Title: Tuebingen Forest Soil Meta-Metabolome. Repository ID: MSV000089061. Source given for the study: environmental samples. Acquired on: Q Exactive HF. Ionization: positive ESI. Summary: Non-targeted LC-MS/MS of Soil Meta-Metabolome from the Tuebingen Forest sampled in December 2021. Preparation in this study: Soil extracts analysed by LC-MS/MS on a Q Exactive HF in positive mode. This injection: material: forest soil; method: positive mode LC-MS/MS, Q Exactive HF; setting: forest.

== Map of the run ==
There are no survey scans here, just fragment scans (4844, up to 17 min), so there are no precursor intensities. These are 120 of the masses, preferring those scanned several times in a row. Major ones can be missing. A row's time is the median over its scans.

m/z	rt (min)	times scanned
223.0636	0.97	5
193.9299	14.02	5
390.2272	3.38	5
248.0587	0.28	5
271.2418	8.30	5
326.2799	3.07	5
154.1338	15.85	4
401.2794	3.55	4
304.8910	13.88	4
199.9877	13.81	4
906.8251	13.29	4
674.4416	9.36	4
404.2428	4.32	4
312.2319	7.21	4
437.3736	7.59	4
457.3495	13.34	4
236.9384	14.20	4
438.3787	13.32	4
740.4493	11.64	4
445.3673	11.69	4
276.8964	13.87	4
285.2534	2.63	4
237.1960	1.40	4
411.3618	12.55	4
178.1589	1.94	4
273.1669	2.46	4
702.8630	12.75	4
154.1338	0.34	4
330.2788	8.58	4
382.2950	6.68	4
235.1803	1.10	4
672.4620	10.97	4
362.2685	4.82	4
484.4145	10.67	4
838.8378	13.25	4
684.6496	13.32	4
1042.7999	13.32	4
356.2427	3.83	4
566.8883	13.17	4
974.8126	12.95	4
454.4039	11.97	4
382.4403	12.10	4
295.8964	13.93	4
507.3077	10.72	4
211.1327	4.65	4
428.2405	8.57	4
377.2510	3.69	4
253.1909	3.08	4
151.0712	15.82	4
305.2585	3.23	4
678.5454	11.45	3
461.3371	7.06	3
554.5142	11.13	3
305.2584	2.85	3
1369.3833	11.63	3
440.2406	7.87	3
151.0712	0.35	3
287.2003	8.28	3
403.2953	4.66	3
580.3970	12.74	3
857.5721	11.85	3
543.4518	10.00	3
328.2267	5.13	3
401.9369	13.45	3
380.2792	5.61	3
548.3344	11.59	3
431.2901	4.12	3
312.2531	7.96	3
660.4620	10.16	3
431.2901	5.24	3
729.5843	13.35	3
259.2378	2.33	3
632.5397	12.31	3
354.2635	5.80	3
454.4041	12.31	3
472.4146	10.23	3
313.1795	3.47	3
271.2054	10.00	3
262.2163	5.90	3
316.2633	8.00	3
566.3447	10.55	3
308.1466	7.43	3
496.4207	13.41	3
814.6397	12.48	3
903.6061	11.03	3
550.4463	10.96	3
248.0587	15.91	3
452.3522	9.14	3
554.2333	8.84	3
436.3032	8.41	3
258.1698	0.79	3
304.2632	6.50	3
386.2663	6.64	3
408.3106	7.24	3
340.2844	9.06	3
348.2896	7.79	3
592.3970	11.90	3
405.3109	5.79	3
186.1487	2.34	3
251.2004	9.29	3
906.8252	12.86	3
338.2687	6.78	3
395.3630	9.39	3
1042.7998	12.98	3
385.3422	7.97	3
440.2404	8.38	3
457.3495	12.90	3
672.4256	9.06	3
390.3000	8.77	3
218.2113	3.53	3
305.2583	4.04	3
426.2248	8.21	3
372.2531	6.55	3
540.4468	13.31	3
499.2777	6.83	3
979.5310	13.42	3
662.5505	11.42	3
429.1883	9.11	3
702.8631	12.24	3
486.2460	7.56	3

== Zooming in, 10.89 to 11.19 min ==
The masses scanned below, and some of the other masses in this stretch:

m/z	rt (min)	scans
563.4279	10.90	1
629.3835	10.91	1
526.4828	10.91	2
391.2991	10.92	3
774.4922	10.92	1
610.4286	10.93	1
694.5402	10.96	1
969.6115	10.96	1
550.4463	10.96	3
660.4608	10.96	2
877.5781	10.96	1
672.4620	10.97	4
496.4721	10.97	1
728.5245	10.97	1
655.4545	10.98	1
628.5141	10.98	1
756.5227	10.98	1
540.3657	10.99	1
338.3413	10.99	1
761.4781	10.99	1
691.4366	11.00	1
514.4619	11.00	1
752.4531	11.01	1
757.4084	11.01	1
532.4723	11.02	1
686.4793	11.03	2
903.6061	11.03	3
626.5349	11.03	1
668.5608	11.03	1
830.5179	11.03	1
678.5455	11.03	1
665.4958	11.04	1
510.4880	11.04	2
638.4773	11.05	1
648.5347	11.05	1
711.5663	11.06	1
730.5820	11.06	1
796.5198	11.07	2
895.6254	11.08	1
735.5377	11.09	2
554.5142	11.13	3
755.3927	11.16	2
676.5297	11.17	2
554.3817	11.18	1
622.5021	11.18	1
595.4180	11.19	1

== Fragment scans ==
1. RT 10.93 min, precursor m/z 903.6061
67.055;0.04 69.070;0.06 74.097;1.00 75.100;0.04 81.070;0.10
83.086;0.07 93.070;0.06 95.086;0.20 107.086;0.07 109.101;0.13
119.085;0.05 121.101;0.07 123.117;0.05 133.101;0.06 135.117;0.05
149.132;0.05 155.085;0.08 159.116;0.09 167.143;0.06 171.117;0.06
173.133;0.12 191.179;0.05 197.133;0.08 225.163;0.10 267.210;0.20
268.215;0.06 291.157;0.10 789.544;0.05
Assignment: Small ions: 171.117 C13H15+, 167.143 C11H19O+, 155.085 C12H11+, 149.132 C11H17+, 119.085 C9H11+, 109.101 C8H13+, 107.086 C8H11+, 95.086 C7H11+, 83.086 C6H11+.

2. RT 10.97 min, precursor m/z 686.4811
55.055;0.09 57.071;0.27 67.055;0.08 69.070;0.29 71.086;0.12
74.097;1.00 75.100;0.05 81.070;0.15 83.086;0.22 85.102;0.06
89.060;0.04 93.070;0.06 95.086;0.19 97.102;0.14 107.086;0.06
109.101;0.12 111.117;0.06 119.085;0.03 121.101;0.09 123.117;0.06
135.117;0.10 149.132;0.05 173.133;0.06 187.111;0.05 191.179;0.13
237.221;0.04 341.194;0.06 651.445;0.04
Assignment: Small ions: 149.132 C11H17+, 111.117 C8H15+, 109.101 C8H13+, 107.086 C8H11+, 97.102 C7H13+, 95.086 C7H11+, 93.070 C7H9+, 83.086 C6H11+, 81.070 C6H9+.

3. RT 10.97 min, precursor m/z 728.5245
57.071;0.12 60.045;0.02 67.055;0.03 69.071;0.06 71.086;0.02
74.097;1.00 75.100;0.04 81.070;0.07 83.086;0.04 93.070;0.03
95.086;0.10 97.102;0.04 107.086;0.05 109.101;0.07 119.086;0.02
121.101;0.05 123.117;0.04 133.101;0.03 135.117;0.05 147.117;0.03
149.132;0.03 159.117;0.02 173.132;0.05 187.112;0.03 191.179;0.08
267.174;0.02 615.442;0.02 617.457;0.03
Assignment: Small ions: 109.101 C8H13+, 95.086 C7H11+.

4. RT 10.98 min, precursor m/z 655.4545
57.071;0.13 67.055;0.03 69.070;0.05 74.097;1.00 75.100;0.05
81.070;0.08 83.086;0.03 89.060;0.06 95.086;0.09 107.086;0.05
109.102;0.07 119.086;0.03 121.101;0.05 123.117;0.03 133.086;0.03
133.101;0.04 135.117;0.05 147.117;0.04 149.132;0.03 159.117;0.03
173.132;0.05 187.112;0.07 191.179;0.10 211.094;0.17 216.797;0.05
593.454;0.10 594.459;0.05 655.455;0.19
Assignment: Small ions: 109.102 C8H13+, 95.086 C7H11+, 89.060 C4H9O2+, 81.070 C6H9+.

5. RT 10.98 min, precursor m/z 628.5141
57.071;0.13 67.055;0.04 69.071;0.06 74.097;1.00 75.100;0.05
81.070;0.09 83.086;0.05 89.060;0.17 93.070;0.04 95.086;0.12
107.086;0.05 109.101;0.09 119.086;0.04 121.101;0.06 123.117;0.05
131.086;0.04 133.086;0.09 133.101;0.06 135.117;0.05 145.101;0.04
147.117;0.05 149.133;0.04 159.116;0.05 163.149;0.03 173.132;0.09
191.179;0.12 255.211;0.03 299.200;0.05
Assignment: Small ions: 109.101 C8H13+, 95.086 C7H11+, 89.060 C4H9O2+, 81.070 C6H9+.

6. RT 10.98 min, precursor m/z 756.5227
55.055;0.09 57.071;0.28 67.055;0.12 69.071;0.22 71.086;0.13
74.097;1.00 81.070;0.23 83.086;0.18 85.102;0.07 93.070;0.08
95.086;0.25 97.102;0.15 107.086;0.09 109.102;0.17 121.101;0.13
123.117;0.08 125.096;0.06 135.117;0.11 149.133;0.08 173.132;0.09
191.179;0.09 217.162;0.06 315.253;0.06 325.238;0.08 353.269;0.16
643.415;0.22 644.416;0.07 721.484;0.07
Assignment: Small ions: 149.133 C11H17+, 125.096 C8H13O+, 109.102 C8H13+, 107.086 C8H11+, 97.102 C7H13+, 95.086 C7H11+, 93.070 C7H9+.

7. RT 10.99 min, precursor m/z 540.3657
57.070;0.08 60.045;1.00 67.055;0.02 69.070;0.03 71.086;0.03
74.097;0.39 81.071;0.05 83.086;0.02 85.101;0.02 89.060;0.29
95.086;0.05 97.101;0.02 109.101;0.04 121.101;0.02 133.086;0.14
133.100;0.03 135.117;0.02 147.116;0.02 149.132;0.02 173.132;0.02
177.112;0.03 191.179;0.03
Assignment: Small ions: 89.060 C4H9O2+.

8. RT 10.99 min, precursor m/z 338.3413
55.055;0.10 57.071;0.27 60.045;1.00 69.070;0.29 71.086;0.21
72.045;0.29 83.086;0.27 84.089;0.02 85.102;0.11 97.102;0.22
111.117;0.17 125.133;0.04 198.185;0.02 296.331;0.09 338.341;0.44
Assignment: Likely formula C22H43NO ([M+H]+, ion C22H44NO+). Confidence 0.90.
Ranked candidates for C22H43NO [M+H]+:
- N-[(E,7R,11R)-3,7,11,15-tetramethylhexadec-2-enyl]acetamide, CC(=O)NCC=C(C)CCCC(C)CCCC(C)CCCC(C)C 0.28
- CCCCCCCCC=CCCCCCCCCCCNC(C)=O (in silico) 0.08
- none of these 0.64
Peak assignments:
- m/z 55.055 C4H7+
- m/z 57.071 C4H9+
- m/z 60.045 C2H6NO+
- m/z 69.070 C5H9+
- m/z 71.086 C5H11+
- m/z 72.045 C3H6NO+
- m/z 83.086 C6H11+
- m/z 85.102 C6H13+
- m/z 97.102 C7H13+
- m/z 111.117 C8H15+
- m/z 296.331 C20H42N+ (loss of C2H2O)
- m/z 338.341 C22H44NO+ precursor

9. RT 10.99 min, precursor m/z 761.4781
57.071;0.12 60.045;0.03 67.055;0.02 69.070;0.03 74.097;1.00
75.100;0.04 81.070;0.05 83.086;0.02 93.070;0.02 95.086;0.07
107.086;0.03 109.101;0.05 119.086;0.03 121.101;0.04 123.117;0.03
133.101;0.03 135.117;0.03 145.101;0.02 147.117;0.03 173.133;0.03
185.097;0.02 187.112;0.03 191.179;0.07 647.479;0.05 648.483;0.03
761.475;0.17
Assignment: Small ions: 109.101 C8H13+, 95.086 C7H11+, 81.070 C6H9+.

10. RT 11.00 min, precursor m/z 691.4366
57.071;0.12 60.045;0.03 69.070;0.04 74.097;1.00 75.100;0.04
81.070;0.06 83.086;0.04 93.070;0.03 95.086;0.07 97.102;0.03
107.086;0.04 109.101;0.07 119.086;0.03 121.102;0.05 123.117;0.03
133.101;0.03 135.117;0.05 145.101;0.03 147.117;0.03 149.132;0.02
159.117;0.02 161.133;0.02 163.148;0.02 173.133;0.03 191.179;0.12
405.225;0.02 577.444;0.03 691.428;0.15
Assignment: Small ions: 109.101 C8H13+, 95.086 C7H11+, 81.070 C6H9+.

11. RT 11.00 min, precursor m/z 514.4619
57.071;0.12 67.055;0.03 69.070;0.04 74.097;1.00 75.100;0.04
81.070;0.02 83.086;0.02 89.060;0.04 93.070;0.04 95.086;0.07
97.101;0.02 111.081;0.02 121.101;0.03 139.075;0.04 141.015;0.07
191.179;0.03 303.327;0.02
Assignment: Best ion formula, uncertain: C34H60NO2+. Another ion of the same compound would help confirm this. Confidence 0.85.
Peak assignments:
- m/z 57.071 C4H9+
- m/z 69.070 C5H9+
- m/z 74.097 C4H12N+
- m/z 95.086 C7H11+

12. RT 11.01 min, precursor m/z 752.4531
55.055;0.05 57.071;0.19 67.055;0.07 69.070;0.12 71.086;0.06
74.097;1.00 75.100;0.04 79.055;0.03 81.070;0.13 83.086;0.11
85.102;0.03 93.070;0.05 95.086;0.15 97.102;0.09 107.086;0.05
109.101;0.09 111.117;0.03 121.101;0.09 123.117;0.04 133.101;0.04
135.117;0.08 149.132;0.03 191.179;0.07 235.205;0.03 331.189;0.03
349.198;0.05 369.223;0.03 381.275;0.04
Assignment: Small ions: 109.101 C8H13+, 97.102 C7H13+, 95.086 C7H11+, 83.086 C6H11+.

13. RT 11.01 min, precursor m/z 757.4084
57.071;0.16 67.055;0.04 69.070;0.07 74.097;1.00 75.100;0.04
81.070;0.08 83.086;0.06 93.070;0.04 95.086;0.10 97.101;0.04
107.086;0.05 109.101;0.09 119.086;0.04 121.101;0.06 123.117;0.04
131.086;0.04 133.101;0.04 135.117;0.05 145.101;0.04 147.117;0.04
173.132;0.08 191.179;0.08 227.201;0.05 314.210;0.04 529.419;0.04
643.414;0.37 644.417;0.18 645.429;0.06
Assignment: Small ions: 109.101 C8H13+, 107.086 C8H11+, 95.086 C7H11+, 83.086 C6H11+, 81.070 C6H9+.

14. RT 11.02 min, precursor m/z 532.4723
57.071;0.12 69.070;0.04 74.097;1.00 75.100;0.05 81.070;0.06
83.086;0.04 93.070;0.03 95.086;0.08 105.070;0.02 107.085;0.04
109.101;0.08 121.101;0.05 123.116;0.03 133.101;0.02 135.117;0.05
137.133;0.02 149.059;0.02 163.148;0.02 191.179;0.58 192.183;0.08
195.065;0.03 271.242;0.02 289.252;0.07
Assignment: Composition C34H62NO3+; not identified further. Confidence 0.93.
Peak assignments:
- m/z 57.071 C4H9+
- m/z 81.070 C6H9+
- m/z 83.086 C6H11+
- m/z 95.086 C7H11+
- m/z 107.085 C8H11+
- m/z 109.101 C8H13+
- m/z 191.179 C14H23+
- m/z 289.252 C20H33O+

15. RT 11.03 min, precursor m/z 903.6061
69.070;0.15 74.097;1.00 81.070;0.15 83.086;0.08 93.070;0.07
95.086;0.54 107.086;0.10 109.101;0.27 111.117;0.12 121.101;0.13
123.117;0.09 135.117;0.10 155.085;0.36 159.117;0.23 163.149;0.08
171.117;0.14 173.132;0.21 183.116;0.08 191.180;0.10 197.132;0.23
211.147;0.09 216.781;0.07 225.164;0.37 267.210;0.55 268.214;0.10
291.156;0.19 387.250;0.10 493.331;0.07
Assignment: Small ions: 171.117 C13H15+, 163.149 C12H19+, 155.085 C12H11+, 111.117 C8H15+, 109.101 C8H13+, 107.086 C8H11+, 95.086 C7H11+, 93.070 C7H9+, 81.070 C6H9+.

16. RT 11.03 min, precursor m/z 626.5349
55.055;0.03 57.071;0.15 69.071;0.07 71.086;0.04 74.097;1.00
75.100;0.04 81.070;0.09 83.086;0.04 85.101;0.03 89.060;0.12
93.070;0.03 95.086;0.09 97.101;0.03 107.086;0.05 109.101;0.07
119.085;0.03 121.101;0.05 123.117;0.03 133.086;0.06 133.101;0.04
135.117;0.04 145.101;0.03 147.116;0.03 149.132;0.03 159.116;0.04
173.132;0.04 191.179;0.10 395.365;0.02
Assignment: Best ion formula, uncertain: C37H72NO6+. The call may need more than this one scan. Confidence 0.53.
Peak assignments:
- m/z 57.071 C4H9+
- m/z 69.071 C5H9+
- m/z 71.086 C5H11+
- m/z 74.097 C4H12N+
- m/z 81.070 C6H9+
- m/z 95.086 C7H11+
- m/z 107.086 C8H11+
- m/z 109.101 C8H13+
- m/z 191.179 C14H23+

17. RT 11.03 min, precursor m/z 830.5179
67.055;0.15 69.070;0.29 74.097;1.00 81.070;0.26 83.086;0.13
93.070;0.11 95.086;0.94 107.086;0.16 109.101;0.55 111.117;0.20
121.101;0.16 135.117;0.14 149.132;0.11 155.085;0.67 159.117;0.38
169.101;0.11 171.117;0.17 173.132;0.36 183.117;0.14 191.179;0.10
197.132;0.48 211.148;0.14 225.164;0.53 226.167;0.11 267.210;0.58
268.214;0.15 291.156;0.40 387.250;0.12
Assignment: Small ions: 171.117 C13H15+, 169.101 C13H13+, 155.085 C12H11+, 149.132 C11H17+, 111.117 C8H15+, 109.101 C8H13+, 107.086 C8H11+, 95.086 C7H11+, 93.070 C7H9+, 83.086 C6H11+, 81.070 C6H9+.

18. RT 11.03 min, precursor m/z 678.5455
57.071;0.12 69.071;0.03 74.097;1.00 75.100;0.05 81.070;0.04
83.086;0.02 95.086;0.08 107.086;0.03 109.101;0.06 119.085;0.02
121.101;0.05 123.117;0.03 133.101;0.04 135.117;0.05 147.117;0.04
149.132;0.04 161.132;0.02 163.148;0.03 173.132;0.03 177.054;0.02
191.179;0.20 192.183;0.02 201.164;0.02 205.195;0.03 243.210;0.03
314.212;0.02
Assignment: Small ions: 109.101 C8H13+, 95.086 C7H11+.

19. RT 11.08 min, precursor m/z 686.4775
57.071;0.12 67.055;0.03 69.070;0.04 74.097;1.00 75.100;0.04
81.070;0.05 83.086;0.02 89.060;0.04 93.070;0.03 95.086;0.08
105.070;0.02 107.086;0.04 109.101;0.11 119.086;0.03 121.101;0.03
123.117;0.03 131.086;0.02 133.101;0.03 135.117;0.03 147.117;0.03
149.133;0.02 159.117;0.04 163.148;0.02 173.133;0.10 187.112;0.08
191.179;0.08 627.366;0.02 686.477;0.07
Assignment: Small ions: 109.101 C8H13+, 95.086 C7H11+.

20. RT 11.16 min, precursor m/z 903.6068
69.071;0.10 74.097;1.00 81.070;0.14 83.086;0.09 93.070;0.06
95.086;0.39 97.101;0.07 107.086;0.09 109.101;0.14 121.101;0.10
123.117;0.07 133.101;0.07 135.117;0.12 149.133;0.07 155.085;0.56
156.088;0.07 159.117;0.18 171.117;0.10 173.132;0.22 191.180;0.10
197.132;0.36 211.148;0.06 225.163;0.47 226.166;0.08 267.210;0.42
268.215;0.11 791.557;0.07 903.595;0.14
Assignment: Small ions: 171.117 C13H15+, 155.085 C12H11+, 149.133 C11H17+, 109.101 C8H13+, 107.086 C8H11+, 97.101 C7H13+, 95.086 C7H11+, 93.070 C7H9+, 83.086 C6H11+.

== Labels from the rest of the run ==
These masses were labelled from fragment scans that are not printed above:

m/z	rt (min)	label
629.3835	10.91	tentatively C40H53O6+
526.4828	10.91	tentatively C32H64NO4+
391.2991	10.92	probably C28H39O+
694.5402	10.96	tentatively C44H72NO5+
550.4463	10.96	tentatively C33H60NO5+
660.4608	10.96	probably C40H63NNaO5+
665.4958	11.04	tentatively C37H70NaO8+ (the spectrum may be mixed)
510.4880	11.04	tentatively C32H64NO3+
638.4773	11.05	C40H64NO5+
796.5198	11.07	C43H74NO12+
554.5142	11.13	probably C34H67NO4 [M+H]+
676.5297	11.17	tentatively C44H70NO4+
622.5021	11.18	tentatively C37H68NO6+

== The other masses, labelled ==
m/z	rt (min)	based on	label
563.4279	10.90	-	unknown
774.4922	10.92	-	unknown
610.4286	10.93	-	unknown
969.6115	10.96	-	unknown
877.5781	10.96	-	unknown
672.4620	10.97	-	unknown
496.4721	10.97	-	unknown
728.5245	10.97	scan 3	unknown
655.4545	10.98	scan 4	unknown
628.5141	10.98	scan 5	unknown
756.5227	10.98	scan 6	unknown
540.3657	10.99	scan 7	unknown
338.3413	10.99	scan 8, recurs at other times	probably C22H43NO [M+H]+ (perhaps background, or a peak's tail)
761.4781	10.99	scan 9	unknown
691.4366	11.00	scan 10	unknown
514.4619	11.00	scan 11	tentatively C34H60NO2+
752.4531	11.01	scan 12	unknown
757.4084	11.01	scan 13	unknown
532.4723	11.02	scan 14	C34H62NO3+
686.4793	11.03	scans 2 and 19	unknown
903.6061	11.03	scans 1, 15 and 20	unknown
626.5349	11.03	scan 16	tentatively C37H72NO6+
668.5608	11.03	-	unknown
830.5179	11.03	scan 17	unknown
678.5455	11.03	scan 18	unknown
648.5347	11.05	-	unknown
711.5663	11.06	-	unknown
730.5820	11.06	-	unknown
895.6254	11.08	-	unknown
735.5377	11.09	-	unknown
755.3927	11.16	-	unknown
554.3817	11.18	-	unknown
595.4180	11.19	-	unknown